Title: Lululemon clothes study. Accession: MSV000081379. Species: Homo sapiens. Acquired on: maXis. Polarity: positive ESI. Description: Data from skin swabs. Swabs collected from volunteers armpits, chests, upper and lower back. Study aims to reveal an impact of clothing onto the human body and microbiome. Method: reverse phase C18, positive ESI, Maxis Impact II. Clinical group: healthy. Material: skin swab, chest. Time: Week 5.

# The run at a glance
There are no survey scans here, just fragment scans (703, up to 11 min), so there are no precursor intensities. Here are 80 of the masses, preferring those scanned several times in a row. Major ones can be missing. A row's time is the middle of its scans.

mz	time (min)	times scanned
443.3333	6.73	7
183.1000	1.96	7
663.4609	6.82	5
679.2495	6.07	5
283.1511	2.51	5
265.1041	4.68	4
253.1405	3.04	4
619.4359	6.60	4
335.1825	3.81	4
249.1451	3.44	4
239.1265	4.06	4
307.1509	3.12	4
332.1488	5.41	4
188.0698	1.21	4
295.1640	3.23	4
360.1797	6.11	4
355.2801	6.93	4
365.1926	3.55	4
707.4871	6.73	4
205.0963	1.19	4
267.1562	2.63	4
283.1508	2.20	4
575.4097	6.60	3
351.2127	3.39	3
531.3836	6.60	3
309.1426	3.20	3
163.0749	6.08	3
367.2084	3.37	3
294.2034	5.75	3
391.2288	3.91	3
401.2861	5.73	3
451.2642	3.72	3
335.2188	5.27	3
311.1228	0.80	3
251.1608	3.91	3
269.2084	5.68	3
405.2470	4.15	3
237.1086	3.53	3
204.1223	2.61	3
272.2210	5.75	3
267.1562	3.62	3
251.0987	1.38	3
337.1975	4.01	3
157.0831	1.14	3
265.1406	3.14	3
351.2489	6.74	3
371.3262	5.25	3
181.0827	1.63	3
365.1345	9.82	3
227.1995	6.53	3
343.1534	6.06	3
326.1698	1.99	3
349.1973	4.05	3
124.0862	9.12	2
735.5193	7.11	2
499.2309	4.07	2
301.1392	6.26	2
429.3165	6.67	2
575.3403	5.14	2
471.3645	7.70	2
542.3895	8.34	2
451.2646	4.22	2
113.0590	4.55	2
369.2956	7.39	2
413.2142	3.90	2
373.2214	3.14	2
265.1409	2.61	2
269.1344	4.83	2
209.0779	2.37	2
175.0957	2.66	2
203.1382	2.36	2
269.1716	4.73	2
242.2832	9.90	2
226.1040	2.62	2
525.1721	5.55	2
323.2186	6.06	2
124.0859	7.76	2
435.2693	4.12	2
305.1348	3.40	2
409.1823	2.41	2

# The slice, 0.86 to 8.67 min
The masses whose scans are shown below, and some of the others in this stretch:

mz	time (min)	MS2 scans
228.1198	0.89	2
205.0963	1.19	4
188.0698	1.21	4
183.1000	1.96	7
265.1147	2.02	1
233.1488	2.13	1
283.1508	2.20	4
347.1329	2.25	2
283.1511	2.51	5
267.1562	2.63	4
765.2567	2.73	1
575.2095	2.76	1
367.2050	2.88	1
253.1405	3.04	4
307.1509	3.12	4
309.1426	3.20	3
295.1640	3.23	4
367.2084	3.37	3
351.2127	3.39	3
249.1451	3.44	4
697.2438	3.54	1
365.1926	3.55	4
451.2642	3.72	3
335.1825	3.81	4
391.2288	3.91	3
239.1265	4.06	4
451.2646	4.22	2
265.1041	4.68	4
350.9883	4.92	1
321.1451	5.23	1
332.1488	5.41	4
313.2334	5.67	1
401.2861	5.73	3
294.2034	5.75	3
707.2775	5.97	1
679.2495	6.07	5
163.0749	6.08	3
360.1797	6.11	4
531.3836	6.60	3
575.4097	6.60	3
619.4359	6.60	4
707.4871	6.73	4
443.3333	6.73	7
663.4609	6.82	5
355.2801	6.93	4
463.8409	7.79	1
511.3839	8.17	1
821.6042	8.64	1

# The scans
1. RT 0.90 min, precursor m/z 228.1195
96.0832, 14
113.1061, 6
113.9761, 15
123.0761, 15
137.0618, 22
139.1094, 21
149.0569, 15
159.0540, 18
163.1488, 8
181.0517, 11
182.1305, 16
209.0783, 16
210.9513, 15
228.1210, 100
Ion formula C9H19NNaO4+; adduct and structure open. Another ion of the same compound would help confirm this.

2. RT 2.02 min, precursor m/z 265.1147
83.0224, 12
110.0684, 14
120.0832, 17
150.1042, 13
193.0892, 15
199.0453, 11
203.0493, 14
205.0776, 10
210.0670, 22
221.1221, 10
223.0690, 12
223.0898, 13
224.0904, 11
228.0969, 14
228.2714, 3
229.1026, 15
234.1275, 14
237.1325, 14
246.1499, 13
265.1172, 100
Tentative composition C13H17N2O4+. This scan alone may not settle the call.

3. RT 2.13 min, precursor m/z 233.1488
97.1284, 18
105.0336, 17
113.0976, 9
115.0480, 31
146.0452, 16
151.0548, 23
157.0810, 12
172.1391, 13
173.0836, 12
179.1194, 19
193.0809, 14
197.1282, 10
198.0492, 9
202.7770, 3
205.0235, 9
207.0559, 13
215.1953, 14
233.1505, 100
Neutral losses: 2 H2O to 197.1282, 3 H2O to 179.1194. Formula: undetermined. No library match.

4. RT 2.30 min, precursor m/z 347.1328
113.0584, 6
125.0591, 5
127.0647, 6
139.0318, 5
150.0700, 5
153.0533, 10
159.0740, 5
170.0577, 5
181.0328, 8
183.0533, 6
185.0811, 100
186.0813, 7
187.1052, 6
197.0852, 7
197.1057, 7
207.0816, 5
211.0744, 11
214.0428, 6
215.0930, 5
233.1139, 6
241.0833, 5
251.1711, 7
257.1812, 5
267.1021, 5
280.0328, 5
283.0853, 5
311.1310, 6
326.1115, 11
Ion C15H23O9+, likely [M+H]+ of C15H22O9; structure open.
Annotated peaks:
215.0930 = C10H15O5+
211.0744 = C14H11O2+
185.0811 = C9H13O4+
181.0328 = C5H9O7+
153.0533 = C8H9O3+
125.0591 = C7H9O2+
113.0584 = C6H9O2+

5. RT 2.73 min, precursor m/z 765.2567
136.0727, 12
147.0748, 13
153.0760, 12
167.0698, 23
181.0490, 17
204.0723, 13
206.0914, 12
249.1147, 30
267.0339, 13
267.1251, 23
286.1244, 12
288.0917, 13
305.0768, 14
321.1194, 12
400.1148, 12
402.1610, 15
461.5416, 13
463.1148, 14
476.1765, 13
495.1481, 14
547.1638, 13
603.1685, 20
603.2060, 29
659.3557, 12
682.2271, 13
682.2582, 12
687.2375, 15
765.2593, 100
Tentatively Eleutheroside E, COc1cc(C2OCC3C(c4cc(OC)c(OC5OC(CO)C(O)C(O)C5O)c(OC)c4)OCC23)cc(OC)c1OC1OC(CO)C(O)C(O)C1O or a related isomer (C34H46O18, [M+Na]+).
Annotated peaks:
765.2593 = precursor
603.2060 = C28H36NaO13+
603.1685 = C27H32NaO14+
305.0768 = C17H14NaO4+
267.1251 = C14H19O5+
249.1147 = C14H17O4+
153.0760 = C5H13O5+
Candidates for C34H46O18 [M+Na]+, with the chance of each:
Eleutheroside E, COc1cc(C2OCC3C(c4cc(OC)c(OC5OC(CO)C(O)C(O)C5O)c(OC)c4)OCC23)cc(OC)c1OC1OC(CO)C(O)C(O)C1O (0.35)
not listed (0.65)

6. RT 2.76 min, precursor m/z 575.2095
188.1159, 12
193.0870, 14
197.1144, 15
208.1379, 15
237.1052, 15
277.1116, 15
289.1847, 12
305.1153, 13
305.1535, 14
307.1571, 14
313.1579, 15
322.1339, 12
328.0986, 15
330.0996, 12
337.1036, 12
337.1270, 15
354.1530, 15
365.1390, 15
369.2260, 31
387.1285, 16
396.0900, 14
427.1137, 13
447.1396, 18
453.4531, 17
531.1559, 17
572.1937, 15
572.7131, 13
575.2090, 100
Tentative composition C27H36NaO12+. This spectrum alone may not be enough to confirm it.
Annotated peaks:
575.2090 = precursor
337.1036 = C18H18NaO5+
307.1571 = C17H23O5+
197.1144 = C9H18NaO3+
193.0870 = C11H13O3+
Candidates for C27H36O12 [M+Na]+, with the chance of each:
Lyoniside, COc1cc(C2c3c(cc(OC)c(O)c3OC)CC(CO)C2COC2OCC(O)C(O)C2O)cc(OC)c1O (0.11)
not listed (0.89)

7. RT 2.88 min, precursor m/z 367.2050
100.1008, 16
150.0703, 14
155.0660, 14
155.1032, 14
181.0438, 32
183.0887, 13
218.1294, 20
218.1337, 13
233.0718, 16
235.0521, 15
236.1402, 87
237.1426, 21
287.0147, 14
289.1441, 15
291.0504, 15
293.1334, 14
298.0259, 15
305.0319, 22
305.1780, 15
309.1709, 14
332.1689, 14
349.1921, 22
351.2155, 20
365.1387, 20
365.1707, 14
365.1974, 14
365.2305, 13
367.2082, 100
Neutral losses: H2O to 349.1921, H2O + NH3 to 332.1689. Formula: undetermined. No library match.

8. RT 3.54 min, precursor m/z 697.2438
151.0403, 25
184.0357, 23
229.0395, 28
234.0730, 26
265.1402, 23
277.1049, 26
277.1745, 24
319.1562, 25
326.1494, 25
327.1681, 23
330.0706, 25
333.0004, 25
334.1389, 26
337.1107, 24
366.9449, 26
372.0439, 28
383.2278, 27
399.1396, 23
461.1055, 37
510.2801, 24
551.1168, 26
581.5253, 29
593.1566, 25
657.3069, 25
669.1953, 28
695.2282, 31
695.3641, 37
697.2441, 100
Tentative composition C34H42NaO14+. Another ion of the same compound would help confirm this.
Annotated peaks:
697.2441 = precursor
593.1566 = C29H30NaO12+
551.1168 = C26H24NaO12+
327.1681 = C13H27O9+
319.1562 = C18H23O5+
277.1745 = C15H26NaO3+
265.1402 = C13H22NaO4+
151.0403 = C8H7O3+

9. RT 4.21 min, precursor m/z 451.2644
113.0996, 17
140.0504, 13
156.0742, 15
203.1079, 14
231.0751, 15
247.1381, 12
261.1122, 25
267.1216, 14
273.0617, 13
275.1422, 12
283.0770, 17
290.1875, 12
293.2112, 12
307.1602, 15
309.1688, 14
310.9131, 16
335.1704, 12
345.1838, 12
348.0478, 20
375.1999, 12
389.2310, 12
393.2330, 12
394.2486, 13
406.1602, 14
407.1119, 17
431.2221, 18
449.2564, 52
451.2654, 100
Formula: undetermined. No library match.

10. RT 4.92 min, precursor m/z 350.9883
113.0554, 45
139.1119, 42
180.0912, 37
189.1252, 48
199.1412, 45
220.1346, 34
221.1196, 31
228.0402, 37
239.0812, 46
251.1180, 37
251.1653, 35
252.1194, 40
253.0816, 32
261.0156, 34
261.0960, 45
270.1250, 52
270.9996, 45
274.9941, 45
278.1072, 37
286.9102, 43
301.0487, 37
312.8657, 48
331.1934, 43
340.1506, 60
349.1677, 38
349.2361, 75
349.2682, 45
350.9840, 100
Tentative composition C10H13KN2NaO4S2+. Another ion of the same compound would help confirm this. Much of the strong signal is not assigned to this ion.

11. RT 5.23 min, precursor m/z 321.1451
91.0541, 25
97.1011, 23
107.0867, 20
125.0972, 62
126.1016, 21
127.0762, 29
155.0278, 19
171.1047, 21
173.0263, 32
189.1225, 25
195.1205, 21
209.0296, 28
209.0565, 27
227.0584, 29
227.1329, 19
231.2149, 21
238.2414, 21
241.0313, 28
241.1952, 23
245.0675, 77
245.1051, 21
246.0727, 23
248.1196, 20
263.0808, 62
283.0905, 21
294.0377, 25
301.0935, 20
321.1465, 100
Low-mass fragments fit 107.0867 C8H11+, 97.1011 C7H13+. Formula candidates: C16H21N2O5+ 0.08. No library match.

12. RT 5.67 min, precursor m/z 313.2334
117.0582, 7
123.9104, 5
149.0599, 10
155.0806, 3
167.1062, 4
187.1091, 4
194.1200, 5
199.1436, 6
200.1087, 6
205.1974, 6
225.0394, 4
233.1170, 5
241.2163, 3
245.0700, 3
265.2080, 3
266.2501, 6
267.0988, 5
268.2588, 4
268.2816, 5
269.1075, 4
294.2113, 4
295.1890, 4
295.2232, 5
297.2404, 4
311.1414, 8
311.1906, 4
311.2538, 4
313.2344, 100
Tentative composition C18H33O4+. This scan alone may not settle the call.

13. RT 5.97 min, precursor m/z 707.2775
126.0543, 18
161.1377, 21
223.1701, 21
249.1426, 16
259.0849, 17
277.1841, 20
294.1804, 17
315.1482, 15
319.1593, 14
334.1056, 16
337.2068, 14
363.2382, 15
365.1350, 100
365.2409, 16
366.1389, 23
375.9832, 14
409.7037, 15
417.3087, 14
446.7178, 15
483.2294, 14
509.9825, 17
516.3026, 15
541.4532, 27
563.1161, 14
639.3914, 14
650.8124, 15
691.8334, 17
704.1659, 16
Tentative composition C40H44NaO10+. Another ion of the same compound would help confirm this.

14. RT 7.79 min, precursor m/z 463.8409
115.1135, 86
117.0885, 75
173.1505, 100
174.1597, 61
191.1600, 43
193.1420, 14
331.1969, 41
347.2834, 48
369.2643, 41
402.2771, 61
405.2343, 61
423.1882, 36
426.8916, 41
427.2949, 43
Low-mass fragments fit 174.1597 C8H20N3O+, 115.1135 C7H15O+. Formula: undetermined. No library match.

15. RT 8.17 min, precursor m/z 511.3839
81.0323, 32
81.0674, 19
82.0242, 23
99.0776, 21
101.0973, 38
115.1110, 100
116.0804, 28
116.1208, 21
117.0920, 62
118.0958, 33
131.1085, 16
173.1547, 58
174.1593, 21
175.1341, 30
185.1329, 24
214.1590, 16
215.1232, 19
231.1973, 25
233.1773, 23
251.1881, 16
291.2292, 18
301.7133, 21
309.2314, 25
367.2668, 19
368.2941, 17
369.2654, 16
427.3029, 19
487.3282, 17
Low-mass fragments fit 131.1085 C7H15O2+, 118.0958 C4H12N3O+. Formula: undetermined. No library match.

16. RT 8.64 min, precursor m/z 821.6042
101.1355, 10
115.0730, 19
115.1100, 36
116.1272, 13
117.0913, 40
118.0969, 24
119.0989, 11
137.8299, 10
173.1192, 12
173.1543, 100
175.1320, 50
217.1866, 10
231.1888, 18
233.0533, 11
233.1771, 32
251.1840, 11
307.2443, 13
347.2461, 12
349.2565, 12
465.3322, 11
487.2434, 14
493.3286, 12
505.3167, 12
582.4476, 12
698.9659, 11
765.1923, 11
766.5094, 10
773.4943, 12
Low-mass fragments fit 118.0969 C4H12N3O+. Formula: undetermined. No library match.

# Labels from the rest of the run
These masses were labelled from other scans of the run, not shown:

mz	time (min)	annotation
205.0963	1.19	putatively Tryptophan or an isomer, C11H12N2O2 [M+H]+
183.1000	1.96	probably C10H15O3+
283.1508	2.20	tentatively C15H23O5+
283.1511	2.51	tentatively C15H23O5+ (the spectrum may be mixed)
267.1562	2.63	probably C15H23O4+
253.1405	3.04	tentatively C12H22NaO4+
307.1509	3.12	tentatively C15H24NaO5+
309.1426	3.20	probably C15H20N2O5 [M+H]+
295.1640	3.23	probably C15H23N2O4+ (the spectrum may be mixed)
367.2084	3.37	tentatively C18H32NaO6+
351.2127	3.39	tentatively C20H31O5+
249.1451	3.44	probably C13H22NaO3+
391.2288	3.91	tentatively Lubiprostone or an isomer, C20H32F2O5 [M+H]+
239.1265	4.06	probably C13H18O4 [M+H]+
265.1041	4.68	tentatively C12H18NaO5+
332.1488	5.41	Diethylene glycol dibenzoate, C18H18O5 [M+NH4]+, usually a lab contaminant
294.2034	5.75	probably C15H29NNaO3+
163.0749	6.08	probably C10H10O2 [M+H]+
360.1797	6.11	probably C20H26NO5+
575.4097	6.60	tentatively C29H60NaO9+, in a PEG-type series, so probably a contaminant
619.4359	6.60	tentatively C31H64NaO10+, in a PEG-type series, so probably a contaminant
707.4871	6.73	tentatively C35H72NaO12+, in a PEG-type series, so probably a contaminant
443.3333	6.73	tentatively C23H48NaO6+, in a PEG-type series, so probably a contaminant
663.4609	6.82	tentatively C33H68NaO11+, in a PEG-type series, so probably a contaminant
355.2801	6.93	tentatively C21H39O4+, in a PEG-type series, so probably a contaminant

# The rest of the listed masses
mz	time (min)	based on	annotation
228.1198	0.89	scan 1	probably C9H19NNaO4+
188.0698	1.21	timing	probably [M+H-NH3]+ of the molecule that gives 205.0963 (putatively Tryptophan or an isomer)
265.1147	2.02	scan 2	tentatively C13H17N2O4+
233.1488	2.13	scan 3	not assigned
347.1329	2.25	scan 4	probably C15H22O9 [M+H]+
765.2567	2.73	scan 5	tentatively Eleutheroside E or an isomer, C34H46O18 [M+Na]+
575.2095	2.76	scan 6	tentatively C27H36NaO12+
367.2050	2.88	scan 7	not assigned
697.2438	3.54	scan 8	tentatively C34H42NaO14+
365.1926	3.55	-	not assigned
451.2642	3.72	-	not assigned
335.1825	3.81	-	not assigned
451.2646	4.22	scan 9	not assigned
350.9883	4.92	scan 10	tentatively C10H13KN2NaO4S2+ (the spectrum may be mixed)
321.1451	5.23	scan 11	not assigned
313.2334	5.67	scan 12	tentatively C18H33O4+
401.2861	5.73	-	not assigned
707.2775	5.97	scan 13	tentatively C40H44NaO10+
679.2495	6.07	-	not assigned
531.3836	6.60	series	likely a PEG-type polymer or detergent, in a series 44.026 Da apart in neutral mass
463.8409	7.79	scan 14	not assigned
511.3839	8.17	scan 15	not assigned
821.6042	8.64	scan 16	not assigned

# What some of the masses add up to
- At 1.19 min, 2 masses probably come from one molecule, putatively Tryptophan or an isomer (C11H12N2O2): 205.0963 [M+H]+ and 188.0698 [M+H-NH3]+.